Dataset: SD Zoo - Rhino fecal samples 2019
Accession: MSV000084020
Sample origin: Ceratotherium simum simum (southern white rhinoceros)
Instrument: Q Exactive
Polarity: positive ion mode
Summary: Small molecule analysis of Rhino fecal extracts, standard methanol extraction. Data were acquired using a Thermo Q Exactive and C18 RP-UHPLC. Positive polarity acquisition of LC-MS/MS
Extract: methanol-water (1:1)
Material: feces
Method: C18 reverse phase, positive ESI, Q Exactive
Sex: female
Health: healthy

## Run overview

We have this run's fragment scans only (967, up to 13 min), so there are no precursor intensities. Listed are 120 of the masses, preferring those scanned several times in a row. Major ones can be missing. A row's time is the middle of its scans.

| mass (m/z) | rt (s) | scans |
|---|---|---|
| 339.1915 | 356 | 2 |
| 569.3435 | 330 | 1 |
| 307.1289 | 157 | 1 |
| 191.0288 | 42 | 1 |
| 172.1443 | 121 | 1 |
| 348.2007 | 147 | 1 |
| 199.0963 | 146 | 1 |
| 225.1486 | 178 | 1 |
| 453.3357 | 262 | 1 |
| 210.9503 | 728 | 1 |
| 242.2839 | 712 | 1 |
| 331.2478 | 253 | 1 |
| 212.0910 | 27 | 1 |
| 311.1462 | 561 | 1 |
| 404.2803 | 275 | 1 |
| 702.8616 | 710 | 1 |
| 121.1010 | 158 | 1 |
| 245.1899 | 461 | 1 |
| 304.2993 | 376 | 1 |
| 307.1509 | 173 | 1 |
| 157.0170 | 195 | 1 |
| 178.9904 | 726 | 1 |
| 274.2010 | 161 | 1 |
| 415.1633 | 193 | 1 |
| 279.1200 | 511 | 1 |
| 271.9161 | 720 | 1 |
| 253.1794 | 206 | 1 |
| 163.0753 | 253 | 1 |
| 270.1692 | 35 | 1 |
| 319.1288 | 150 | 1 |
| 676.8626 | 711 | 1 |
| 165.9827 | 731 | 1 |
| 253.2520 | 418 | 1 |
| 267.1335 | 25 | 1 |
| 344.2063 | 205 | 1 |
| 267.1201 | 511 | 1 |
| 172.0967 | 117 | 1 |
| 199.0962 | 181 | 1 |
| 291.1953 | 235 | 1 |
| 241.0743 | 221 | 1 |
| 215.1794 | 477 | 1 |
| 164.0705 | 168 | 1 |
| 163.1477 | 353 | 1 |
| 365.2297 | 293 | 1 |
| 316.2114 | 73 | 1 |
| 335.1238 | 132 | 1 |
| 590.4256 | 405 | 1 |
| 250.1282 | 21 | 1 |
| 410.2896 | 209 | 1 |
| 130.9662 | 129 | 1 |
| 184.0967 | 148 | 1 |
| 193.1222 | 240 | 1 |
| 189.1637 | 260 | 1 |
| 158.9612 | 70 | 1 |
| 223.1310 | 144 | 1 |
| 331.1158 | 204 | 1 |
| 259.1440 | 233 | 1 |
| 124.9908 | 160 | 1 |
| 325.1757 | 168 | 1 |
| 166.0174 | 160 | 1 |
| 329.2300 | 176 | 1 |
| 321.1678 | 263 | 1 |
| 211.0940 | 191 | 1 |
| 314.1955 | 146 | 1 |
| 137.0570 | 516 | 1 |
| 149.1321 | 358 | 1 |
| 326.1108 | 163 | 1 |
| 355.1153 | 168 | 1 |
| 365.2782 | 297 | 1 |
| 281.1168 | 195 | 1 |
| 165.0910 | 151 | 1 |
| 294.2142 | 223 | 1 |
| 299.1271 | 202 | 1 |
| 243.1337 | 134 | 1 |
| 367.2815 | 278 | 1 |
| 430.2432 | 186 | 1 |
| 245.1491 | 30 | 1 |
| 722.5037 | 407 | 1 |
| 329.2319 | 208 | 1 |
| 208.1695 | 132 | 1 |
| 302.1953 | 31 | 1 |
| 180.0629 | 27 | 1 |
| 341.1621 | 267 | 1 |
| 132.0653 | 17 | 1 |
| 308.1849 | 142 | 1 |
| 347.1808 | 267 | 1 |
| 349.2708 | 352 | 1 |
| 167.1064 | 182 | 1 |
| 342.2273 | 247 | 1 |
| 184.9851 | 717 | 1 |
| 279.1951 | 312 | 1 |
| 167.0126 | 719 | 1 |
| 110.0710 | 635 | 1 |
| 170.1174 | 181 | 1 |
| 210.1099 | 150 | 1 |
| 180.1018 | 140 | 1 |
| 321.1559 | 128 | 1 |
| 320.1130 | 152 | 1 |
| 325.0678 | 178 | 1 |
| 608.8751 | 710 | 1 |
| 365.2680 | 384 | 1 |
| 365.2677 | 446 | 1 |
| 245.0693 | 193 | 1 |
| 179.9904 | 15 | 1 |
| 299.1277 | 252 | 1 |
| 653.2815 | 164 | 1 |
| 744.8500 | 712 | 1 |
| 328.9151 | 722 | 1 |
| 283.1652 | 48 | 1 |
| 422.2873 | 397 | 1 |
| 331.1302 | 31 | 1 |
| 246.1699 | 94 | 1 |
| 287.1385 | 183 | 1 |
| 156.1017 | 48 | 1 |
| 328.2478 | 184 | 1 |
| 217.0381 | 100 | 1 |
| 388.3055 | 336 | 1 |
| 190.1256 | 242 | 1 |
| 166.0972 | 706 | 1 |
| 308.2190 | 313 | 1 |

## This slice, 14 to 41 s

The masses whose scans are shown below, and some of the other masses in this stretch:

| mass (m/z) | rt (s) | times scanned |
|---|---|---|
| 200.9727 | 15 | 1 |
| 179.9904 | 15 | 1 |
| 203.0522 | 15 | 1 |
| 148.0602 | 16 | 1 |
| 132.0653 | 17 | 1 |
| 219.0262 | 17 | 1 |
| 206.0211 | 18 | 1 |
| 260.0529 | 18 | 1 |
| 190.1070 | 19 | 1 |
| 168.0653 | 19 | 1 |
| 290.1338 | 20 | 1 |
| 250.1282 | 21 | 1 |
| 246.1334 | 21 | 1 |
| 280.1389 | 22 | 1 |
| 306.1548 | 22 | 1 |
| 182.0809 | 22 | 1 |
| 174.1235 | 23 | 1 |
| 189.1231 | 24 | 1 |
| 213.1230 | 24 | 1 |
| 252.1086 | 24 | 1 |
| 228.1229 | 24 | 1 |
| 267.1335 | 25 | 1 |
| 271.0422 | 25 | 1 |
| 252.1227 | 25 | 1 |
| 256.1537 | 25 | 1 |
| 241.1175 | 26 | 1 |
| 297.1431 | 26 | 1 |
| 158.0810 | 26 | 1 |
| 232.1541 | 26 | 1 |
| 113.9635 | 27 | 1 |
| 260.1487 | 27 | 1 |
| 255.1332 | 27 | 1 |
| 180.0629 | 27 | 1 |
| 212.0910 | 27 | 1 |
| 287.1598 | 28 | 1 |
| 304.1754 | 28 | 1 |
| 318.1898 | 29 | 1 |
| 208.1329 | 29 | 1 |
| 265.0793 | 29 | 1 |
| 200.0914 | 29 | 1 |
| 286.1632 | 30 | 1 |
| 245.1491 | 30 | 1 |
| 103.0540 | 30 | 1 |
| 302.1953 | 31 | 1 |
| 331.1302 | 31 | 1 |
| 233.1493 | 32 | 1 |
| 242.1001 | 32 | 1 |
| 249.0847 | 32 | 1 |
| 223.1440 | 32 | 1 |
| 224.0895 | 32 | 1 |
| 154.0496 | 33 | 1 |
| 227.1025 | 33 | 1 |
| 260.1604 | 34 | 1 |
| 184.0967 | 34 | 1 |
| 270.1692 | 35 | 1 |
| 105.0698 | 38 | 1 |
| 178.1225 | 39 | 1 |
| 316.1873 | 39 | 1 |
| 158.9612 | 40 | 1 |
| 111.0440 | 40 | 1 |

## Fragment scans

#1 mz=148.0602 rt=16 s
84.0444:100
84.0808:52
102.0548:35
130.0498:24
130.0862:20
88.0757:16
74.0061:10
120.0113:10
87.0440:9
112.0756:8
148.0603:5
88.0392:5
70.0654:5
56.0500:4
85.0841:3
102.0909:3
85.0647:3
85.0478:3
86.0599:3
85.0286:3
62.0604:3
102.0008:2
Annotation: Ion formula C5H10NO4+; adduct and structure open. Confidence 1.00. Class: Carboxylic acids and derivatives.
Assigned peaks: 56.0500: C3H6N+; 70.0654: C4H8N+; 84.0444: C4H6NO+; 87.0440: C4H7O2+; 88.0392: C3H6NO2+; 102.0548: C4H8NO2+; 130.0498: C5H8NO3+; 148.0603: C5H10NO4+ precursor

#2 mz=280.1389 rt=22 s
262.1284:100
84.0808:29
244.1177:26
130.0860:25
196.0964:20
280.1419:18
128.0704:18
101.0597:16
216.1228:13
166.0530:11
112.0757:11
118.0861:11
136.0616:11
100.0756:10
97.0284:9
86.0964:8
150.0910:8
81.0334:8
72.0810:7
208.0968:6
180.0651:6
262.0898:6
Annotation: C11H22NO7+; most likely C11H21NO7 as [M+H]+. No structure assigned. Confidence 0.96.
Assigned peaks: 72.0810: C4H10N+; 81.0334: C5H5O+; 84.0808: C5H10N+; 86.0964: C5H12N+; 97.0284: C5H5O2+; 100.0756: C5H10NO+; 101.0597: C5H9O2+; 112.0757: C6H10NO+; 118.0861: C5H12NO2+; 128.0704: C6H10NO2+; 130.0860: C6H12NO2+; 150.0910: C9H12NO+; 180.0651: C9H10NO3+; 196.0964: C10H14NO3+; 208.0968: C11H14NO3+; 216.1228: C10H18NO4+; 244.1177: C11H18NO5+; 262.1284: C11H20NO6+; 280.1419: C11H22NO7+ precursor
Structure candidates for C11H21NO7 [M+H]+, most likely first: 14% CC(C)C(NCC(=O)C(O)C(O)C(O)CO)C(=O)O; 11% N-(1-Deoxy-1-fructosyl)valine, CC(C)C(NCC1(O)OC(CO)C(O)C1O)C(=O)O; 9% N-(1-deoxy-fructopyranos-1-yl)-valine betaine, CC(C)C(NCC1(O)OCC(O)C(O)C1O)C(=O)O; 66% none of these

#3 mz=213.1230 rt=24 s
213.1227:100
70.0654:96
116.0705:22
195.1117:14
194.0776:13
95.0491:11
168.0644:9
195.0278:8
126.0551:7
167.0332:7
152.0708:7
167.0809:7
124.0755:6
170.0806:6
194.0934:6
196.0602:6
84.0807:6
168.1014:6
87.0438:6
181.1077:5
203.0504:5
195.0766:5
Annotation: C10H17N2O3+; most likely C10H16N2O3 as [M+H]+. No structure assigned. Confidence 0.83.
Assigned peaks: 70.0654: C4H8N+; 84.0807: C5H10N+; 87.0438: C4H7O2+; 95.0491: C6H7O+; 116.0705: C5H10NO2+; 124.0755: C7H10NO+; 126.0551: C6H8NO2+; 152.0708: C8H10NO2+; 167.0809: C8H11N2O2+; 168.0644: C8H10NO3+; 168.1014: C9H14NO2+; 170.0806: C8H12NO3+; 195.1117: C10H15N2O2+; 213.1227: C10H17N2O3+ precursor
Structure candidates for C10H16N2O3 [M+H]+, most likely first: 44% Pro-Pro, O=C(O)C1CCCN1C(=O)C1CCCN1; 56% none of these

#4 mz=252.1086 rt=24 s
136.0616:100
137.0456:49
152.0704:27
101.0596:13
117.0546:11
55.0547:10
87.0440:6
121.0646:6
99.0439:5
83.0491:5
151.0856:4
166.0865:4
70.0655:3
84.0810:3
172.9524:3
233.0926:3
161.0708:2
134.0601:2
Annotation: Tentatively Deoxyadenosine, Nc1ncnc2c1ncn2C1CC(O)C(CO)O1 or a related isomer (C10H13N5O3, [M+H]+). Confidence 0.51.
Assigned peaks: 55.0547: C4H7+; 83.0491: C5H7O+; 87.0440: C4H7O2+; 99.0439: C5H7O2+; 101.0596: C5H9O2+; 117.0546: C5H9O3+; 136.0616: C5H6N5+; 137.0456: C5H5N4O+; 151.0856: C8H11N2O+; 152.0704: C8H10NO2+
Structure candidates for C10H13N5O3 [M+H]+, most likely first: 27% Deoxyadenosine, Nc1ncnc2c1ncn2C1CC(O)C(CO)O1; 73% none of these

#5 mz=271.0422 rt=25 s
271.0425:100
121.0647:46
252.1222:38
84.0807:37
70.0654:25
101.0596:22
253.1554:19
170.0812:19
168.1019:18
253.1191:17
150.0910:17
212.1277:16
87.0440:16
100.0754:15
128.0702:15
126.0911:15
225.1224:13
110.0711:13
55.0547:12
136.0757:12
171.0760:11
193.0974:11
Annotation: By mass alone: 101.0596 C5H9O2+, 87.0440 C4H7O2+, 70.0654 C4H8N+, 55.0547 C4H7+.

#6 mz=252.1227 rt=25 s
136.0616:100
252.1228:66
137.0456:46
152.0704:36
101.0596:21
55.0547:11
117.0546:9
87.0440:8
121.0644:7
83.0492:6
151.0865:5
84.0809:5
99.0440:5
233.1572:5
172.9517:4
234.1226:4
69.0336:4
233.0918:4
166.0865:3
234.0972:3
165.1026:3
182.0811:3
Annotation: Ion formula probably C13H18NO4+. This scan alone may not settle the call.

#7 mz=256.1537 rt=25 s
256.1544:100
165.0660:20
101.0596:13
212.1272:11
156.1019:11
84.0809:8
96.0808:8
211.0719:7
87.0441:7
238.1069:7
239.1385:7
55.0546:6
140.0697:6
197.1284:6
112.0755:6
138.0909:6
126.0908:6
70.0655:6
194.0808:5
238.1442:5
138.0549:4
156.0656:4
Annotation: Ion formula probably C13H22NO4+. This scan alone may not settle the call. Confidence 0.78.
Assigned peaks: 55.0546: C4H7+; 70.0655: C4H8N+; 84.0809: C5H10N+; 87.0441: C4H7O2+; 96.0808: C6H10N+; 101.0596: C5H9O2+; 112.0755: C6H10NO+; 126.0908: C7H12NO+; 138.0549: C7H8NO2+; 138.0909: C8H12NO+; 140.0697: C7H10NO2+; 156.0656: C7H10NO3+; 156.1019: C8H14NO2+; 194.0808: C10H12NO3+; 212.1272: C11H18NO3+; 238.1442: C13H20NO3+; 256.1544: C13H22NO4+ precursor
Structure candidates for C13H21NO4 [M+H]+, most likely first: 9% CCCC(=NOCC)C1=C(O)CC(C)(C)OC1=O; 6% CC=C(C)C(=O)OCC1CC[N+]2([O-])CCC(O)C12; 6% CC=C(C)C(=O)OC1C(O)C2CC(O)CC1N2C; 79% none of these

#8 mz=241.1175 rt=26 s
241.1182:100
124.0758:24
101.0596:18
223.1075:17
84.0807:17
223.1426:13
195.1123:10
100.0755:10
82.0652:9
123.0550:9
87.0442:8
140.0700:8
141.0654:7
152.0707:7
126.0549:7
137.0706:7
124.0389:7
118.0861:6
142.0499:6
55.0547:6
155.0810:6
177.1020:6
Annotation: Ion formula probably C11H17N2O4+. Confidence 0.53.
Assigned peaks: 55.0547: C4H7+; 82.0652: C5H8N+; 84.0807: C5H10N+; 87.0442: C4H7O2+; 100.0755: C5H10NO+; 101.0596: C5H9O2+; 118.0861: C5H12NO2+; 123.0550: C6H7N2O+; 124.0389: C6H6NO2+; 124.0758: C7H10NO+; 126.0549: C6H8NO2+; 137.0706: C7H9N2O+; 140.0700: C7H10NO2+; 141.0654: C6H9N2O2+; 142.0499: C6H8NO3+; 152.0707: C8H10NO2+; 155.0810: C7H11N2O2+; 177.1020: C10H13N2O+; 195.1123: C10H15N2O2+; 223.1075: C11H15N2O3+; 241.1182: C11H17N2O4+ precursor

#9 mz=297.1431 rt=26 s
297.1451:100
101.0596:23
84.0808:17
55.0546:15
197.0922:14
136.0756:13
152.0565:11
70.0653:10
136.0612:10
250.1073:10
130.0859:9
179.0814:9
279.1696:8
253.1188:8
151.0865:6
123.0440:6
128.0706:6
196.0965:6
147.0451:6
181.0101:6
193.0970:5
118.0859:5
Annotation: Mass differences fit C6H10O4 to 151.0865. Candidate ion formulas, none certain: C14H21N2O5+ 0.65. The first would be C14H20N2O5 as [M+H]+. Assuming C14H21N2O5+: fragment formulas: 253.1188 C12H17N2O4+, 250.1073 C13H16NO4+, 197.0922 C9H13N2O3+, 196.0965 C10H14NO3+, 193.0970 C10H13N2O2+, 179.0814 C9H11N2O2+, 151.0865 C8H11N2O+, 136.0756 C8H10NO+, 136.0612 C4H10NO4+, 130.0859 C6H12NO2+, 128.0706 C6H10NO2+, 123.0440 C7H7O2+, 118.0859 C5H12NO2+, 101.0596 C5H9O2+, 84.0808 C5H10N+, 70.0653 C4H8N+, 55.0546 C4H7+.

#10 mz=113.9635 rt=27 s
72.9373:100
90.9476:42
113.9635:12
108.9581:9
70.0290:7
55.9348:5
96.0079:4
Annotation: Reads as iron adduct ion (FeC2H4NO+). Confidence 0.97.

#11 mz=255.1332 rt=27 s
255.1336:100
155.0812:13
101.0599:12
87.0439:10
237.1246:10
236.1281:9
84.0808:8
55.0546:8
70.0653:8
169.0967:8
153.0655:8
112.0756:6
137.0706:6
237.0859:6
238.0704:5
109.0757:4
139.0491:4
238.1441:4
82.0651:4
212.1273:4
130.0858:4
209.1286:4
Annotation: Ion formula probably C12H19N2O4+. Confidence 0.55.
Assigned peaks: 55.0546: C4H7+; 70.0653: C4H8N+; 82.0651: C5H8N+; 84.0808: C5H10N+; 87.0439: C4H7O2+; 101.0599: C5H9O2+; 109.0757: C6H9N2+; 112.0756: C6H10NO+; 130.0858: C6H12NO2+; 137.0706: C7H9N2O+; 153.0655: C7H9N2O2+; 155.0812: C7H11N2O2+; 169.0967: C8H13N2O2+; 209.1286: C11H17N2O2+; 212.1273: C11H18NO3+; 255.1336: C12H19N2O4+ precursor

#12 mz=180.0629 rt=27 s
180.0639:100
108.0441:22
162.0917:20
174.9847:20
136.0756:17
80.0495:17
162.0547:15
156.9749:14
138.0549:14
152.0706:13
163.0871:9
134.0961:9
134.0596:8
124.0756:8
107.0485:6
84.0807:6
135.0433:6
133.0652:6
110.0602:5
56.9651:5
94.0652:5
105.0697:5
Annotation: Ion formula C7H11NNaO3+; adduct and structure open. Another ion of the same compound would help confirm this.

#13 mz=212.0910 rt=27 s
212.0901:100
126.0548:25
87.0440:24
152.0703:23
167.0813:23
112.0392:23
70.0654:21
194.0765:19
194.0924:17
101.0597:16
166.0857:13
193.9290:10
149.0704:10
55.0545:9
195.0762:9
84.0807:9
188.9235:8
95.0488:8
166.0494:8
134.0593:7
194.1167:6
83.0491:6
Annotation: Mass differences fit CH2O2 to 166.0857, C2H6O to 166.0494, C2H4O2 to 152.0703, C5H7NO3 to 83.0491. Candidate ion formulas, none certain: C10H14NO4+ 0.87. The first would be C10H13NO4 as [M+H]+. Assuming C10H14NO4+: assigned product ions: 166.0857 C9H12NO2+, 166.0494 C8H8NO3+, 152.0703 C8H10NO2+, 134.0593 C8H8NO+, 126.0548 C6H8NO2+, 112.0392 C5H6NO2+, 101.0597 C5H9O2+, 95.0488 C6H7O+, 87.0440 C4H7O2+, 84.0807 C5H10N+, 83.0491 C5H7O+, 70.0654 C4H8N+, 55.0545 C4H7+.

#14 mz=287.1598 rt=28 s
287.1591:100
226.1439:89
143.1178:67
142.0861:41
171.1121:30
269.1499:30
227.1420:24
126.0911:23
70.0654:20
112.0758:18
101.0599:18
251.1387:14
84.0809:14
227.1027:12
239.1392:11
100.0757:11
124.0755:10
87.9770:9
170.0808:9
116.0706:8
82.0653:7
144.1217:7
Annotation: C13H23N2O5+; most likely C13H22N2O5 as [M+H]+. No structure assigned. Confidence 0.82.
Assigned peaks: 70.0654: C4H8N+; 82.0653: C5H8N+; 84.0809: C5H10N+; 100.0757: C5H10NO+; 101.0599: C5H9O2+; 112.0758: C6H10NO+; 116.0706: C5H10NO2+; 124.0755: C7H10NO+; 126.0911: C7H12NO+; 142.0861: C7H12NO2+; 143.1178: C7H15N2O+; 170.0808: C8H12NO3+; 171.1121: C8H15N2O2+; 226.1439: C12H20NO3+; 227.1027: C10H15N2O4+; 239.1392: C12H19N2O3+; 251.1387: C13H19N2O3+; 269.1499: C13H21N2O4+; 287.1591: C13H23N2O5+ precursor

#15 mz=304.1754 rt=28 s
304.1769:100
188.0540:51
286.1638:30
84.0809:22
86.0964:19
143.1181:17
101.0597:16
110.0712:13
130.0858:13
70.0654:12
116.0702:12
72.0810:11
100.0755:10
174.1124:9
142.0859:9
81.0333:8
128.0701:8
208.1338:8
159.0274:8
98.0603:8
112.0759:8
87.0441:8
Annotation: Ion formula C14H26NO6+; adduct and structure open. This scan alone may not settle the call. Confidence 0.96.
Assigned peaks: 70.0654: C4H8N+; 72.0810: C4H10N+; 81.0333: C5H5O+; 84.0809: C5H10N+; 86.0964: C5H12N+; 87.0441: C4H7O2+; 98.0603: C5H8NO+; 100.0755: C5H10NO+; 101.0597: C5H9O2+; 112.0759: C6H10NO+; 116.0702: C5H10NO2+; 128.0701: C6H10NO2+; 130.0858: C6H12NO2+; 142.0859: C7H12NO2+; 174.1124: C8H16NO3+; 208.1338: C12H18NO2+; 286.1638: C14H24NO5+; 304.1769: C14H26NO6+ precursor

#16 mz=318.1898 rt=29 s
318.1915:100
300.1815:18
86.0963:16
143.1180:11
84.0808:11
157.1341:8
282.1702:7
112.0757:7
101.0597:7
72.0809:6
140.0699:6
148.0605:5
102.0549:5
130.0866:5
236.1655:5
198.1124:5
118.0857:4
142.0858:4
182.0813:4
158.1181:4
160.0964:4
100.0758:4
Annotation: Ion formula probably C15H28NO6+. This scan alone may not settle the call. Confidence 0.77.
Assigned peaks: 72.0809: C4H10N+; 84.0808: C5H10N+; 86.0963: C5H12N+; 100.0758: C5H10NO+; 101.0597: C5H9O2+; 102.0549: C4H8NO2+; 112.0757: C6H10NO+; 118.0857: C5H12NO2+; 130.0866: C6H12NO2+; 140.0699: C7H10NO2+; 142.0858: C7H12NO2+; 148.0605: C5H10NO4+; 158.1181: C8H16NO2+; 160.0964: C7H14NO3+; 198.1124: C10H16NO3+; 282.1702: C15H24NO4+; 318.1915: C15H28NO6+ precursor
Structure candidates for C15H27NO6 [M+H]+, most likely first: 17% CC(C)C(O)(C(=O)OCC1CC[N+]2([O-])CCC(O)C12)C(C)O; 11% CC(C)C(O)(C(=O)OC1CC[N+]2([O-])CCC(CO)C12)C(C)O; 72% none of these

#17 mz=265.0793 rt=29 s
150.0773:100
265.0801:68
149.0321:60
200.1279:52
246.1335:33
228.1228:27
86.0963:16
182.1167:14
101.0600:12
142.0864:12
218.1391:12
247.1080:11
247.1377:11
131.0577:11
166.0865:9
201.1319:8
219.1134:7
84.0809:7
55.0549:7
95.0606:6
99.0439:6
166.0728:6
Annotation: Ion formula C10H14N2NaO5+; adduct and structure open.

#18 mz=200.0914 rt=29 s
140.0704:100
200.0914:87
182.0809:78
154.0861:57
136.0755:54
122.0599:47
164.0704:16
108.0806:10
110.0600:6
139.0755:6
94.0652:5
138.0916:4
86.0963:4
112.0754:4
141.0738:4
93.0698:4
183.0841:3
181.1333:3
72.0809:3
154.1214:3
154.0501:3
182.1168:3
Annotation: Level 3: related to the [M+H]+ ion of Hydroxyphenyllactic acid, O=C(O)C(O)Cc1ccc(O)cc1, with +H3N (+17.0265 Da). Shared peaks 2, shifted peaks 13. That gives C9H14NO4+. The scaffold is a hypothesis.
Assigned peaks: 93.0698: C7H9+; 108.0806: C7H10N+; 112.0754: C6H10NO+; 122.0599: C7H8NO+; 136.0755: C8H10NO+; 140.0704: C7H10NO2+; 154.0861: C8H12NO2+; 164.0704: C9H10NO2+; 182.0809: C9H12NO3+; 200.0914: C9H14NO4+ precursor

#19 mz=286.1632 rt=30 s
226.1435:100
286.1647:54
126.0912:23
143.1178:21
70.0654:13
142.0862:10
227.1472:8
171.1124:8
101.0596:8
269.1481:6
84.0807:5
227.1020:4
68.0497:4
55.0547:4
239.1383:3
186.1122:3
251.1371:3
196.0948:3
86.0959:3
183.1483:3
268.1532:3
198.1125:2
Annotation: By mass alone: 143.1178 C7H15N2O+, 142.0862 C7H12NO2+, 126.0912 C7H12NO+, 101.0596 C5H9O2+, 84.0807 C5H10N+, 70.0654 C4H8N+.

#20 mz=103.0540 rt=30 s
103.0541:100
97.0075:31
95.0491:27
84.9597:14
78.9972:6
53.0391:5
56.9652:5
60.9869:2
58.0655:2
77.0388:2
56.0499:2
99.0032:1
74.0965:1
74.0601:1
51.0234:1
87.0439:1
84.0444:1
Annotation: Ion formula C8H7+; adduct and structure open. May be an in-source fragment.

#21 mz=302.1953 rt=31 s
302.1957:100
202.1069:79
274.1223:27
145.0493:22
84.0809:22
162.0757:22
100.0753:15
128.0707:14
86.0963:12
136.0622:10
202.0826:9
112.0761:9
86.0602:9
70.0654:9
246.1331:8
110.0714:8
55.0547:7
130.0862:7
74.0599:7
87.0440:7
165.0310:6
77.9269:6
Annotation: Ion formula probably C15H28NO5+. Confidence 0.83.
Assigned peaks: 55.0547: C4H7+; 70.0654: C4H8N+; 74.0599: C3H8NO+; 84.0809: C5H10N+; 86.0602: C4H8NO+; 86.0963: C5H12N+; 87.0440: C4H7O2+; 100.0753: C5H10NO+; 112.0761: C6H10NO+; 128.0707: C6H10NO2+; 130.0862: C6H12NO2+; 145.0493: C6H9O4+; 162.0757: C6H12NO4+; 202.1069: C9H16NO4+; 246.1331: C11H20NO5+; 302.1957: C15H28NO5+ precursor

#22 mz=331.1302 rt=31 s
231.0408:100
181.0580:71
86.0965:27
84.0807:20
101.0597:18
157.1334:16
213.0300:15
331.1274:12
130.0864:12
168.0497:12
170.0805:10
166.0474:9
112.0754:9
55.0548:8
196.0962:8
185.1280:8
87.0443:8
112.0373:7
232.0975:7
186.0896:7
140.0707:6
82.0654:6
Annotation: By mass alone: 157.1334 C8H17N2O+, 140.0707 C7H10NO2+, 130.0864 C6H12NO2+, 112.0754 C6H10NO+, 101.0597 C5H9O2+, 87.0443 C4H7O2+, 86.0965 C5H12N+, 84.0807 C5H10N+, 82.0654 C5H8N+, 55.0548 C4H7+.

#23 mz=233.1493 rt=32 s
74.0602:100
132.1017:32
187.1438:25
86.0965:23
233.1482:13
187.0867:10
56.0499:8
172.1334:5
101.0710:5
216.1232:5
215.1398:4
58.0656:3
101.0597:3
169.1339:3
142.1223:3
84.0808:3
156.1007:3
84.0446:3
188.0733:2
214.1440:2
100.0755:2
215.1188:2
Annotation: C10H21N2O4+; most likely C10H20N2O4 as [M+H]+. No structure assigned. Confidence 0.97.
Assigned peaks: 56.0499: C3H6N+; 74.0602: C3H8NO+; 86.0965: C5H12N+; 101.0710: C4H9N2O+; 132.1017: C6H14NO2+; 172.1334: C9H18NO2+; 187.1438: C9H19N2O2+; 215.1398: C10H19N2O3+; 216.1232: C10H18NO4+; 233.1482: C10H21N2O4+ precursor

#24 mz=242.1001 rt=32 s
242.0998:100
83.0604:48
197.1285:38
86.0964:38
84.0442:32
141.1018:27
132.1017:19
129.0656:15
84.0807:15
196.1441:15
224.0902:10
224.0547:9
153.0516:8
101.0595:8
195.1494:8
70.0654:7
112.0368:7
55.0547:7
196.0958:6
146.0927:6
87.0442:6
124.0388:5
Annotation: Ion formula C9H17NNaO5+; adduct and structure open. Confidence 0.99.
Assigned peaks: 55.0547: C4H7+; 70.0654: C4H8N+; 84.0442: C4H6NO+; 84.0807: C5H10N+; 86.0964: C5H12N+; 87.0442: C4H7O2+; 101.0595: C5H9O2+; 112.0368: C3H7NNaO2+; 124.0388: C6H6NO2+; 132.1017: C6H14NO2+; 153.0516: C6H10NaO3+; 242.0998: C9H17NNaO5+ precursor

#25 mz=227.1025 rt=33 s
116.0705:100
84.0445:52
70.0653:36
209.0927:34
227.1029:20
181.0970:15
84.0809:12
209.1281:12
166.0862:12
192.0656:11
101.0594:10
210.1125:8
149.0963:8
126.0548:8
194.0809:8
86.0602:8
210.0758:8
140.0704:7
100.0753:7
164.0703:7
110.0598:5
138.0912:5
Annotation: C10H15N2O4+; most likely C10H14N2O4 as [M+H]+. No structure assigned. Confidence 0.91.
Assigned peaks: 70.0653: C4H8N+; 84.0445: C4H6NO+; 84.0809: C5H10N+; 86.0602: C4H8NO+; 100.0753: C5H10NO+; 101.0594: C5H9O2+; 110.0598: C6H8NO+; 116.0705: C5H10NO2+; 126.0548: C6H8NO2+; 138.0912: C8H12NO+; 140.0704: C7H10NO2+; 164.0703: C9H10NO2+; 166.0862: C9H12NO2+; 181.0970: C9H13N2O2+; 192.0656: C10H10NO3+; 209.0927: C10H13N2O3+; 210.0758: C10H12NO4+; 227.1029: C10H15N2O4+ precursor

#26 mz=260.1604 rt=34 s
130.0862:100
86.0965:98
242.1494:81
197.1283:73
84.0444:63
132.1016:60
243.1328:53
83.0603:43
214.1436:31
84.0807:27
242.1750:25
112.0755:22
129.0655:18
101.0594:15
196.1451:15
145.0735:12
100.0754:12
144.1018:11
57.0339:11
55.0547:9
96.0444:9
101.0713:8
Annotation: C11H22N3O4+; most likely C11H21N3O4 as [M+H]+. No structure assigned. Confidence 0.96. Class: Carboxylic acids and derivatives.
Assigned peaks: 55.0547: C4H7+; 57.0339: C3H5O+; 83.0603: C4H7N2+; 84.0444: C4H6NO+; 84.0807: C5H10N+; 86.0965: C5H12N+; 96.0444: C5H6NO+; 100.0754: C5H10NO+; 101.0594: C5H9O2+; 101.0713: C4H9N2O+; 112.0755: C6H10NO+; 129.0655: C5H9N2O2+; 130.0862: C6H12NO2+; 132.1016: C6H14NO2+; 144.1018: C7H14NO2+; 196.1451: C10H18N3O+; 197.1283: C10H17N2O2+; 242.1494: C11H20N3O3+

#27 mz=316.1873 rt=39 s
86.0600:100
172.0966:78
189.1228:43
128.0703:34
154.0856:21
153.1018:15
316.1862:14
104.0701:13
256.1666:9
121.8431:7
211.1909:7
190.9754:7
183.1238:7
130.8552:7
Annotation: By mass alone: 172.0966 C8H14NO3+, 153.1018 C8H13N2O+, 128.0703 C6H10NO2+, 104.0701 C4H10NO2+, 86.0600 C4H8NO+.

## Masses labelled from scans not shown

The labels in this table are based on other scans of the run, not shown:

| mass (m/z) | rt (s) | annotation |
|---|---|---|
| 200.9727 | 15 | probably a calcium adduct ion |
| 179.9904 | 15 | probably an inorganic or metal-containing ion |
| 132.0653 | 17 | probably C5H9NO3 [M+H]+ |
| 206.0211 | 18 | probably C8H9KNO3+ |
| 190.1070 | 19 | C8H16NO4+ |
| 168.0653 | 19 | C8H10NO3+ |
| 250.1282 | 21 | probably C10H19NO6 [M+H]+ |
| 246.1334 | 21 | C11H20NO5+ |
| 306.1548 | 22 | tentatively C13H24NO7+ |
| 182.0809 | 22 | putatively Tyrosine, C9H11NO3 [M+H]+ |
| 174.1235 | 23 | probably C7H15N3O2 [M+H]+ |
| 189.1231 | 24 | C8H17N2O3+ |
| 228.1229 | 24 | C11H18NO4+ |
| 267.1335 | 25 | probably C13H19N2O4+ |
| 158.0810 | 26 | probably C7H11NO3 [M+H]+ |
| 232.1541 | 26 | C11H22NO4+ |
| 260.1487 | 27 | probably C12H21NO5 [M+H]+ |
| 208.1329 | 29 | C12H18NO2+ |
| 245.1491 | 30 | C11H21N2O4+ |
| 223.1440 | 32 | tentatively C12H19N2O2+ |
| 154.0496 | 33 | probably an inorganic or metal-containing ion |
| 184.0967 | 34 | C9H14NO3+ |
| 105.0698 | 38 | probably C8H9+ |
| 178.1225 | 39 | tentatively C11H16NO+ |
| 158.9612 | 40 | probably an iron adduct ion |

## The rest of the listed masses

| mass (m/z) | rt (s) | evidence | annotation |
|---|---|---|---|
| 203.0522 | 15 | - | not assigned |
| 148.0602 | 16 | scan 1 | C5H10NO4+ |
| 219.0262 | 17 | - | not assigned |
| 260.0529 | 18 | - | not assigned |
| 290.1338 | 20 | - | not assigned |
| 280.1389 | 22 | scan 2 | probably C11H21NO7 [M+H]+ |
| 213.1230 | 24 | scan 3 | probably C10H16N2O3 [M+H]+ |
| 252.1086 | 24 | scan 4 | tentatively Deoxyadenosine or an isomer, C10H13N5O3 [M+H]+ |
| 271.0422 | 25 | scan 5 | not assigned |
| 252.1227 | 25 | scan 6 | tentatively C13H18NO4+ |
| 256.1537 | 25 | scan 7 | tentatively C13H22NO4+ |
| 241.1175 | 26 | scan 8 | tentatively C11H17N2O4+ |
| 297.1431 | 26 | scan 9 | not assigned |
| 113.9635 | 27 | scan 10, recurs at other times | probably an iron adduct ion (perhaps background, or a peak's tail) |
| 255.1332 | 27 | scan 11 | tentatively C12H19N2O4+ |
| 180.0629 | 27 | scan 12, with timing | probably [M+Na]+ of the molecule that gives 158.0810 (C7H11NO3) |
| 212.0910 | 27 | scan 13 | not assigned |
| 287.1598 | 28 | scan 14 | probably C13H22N2O5 [M+H]+ |
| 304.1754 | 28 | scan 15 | probably C14H26NO6+ |
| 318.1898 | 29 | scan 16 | tentatively C15H28NO6+ |
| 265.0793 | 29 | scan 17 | probably C10H14N2NaO5+ |
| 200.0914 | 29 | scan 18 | C9H14NO4+ |
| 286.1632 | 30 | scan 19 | not assigned |
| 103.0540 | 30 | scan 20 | probably C8H7+ |
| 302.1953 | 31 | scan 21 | tentatively C15H28NO5+ |
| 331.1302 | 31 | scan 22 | not assigned |
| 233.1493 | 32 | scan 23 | probably C10H20N2O4 [M+H]+ |
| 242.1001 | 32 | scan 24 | C9H17NNaO5+ |
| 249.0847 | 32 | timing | probably [M+Na]+ of the molecule that gives 227.1025 (C10H14N2O4) |
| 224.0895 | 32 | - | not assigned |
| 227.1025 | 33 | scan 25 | probably C10H14N2O4 [M+H]+ |
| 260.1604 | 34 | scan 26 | probably C11H21N3O4 [M+H]+ |
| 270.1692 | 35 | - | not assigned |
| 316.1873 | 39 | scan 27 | not assigned |
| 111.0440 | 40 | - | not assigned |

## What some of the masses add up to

- At 26 s, 2 masses probably come from one molecule, C7H11NO3: 158.0810 [M+H]+ and 180.0629 [M+Na]+.
- At 33 s, 2 masses probably come from one molecule, C10H14N2O4: 227.1025 [M+H]+ and 249.0847 [M+Na]+.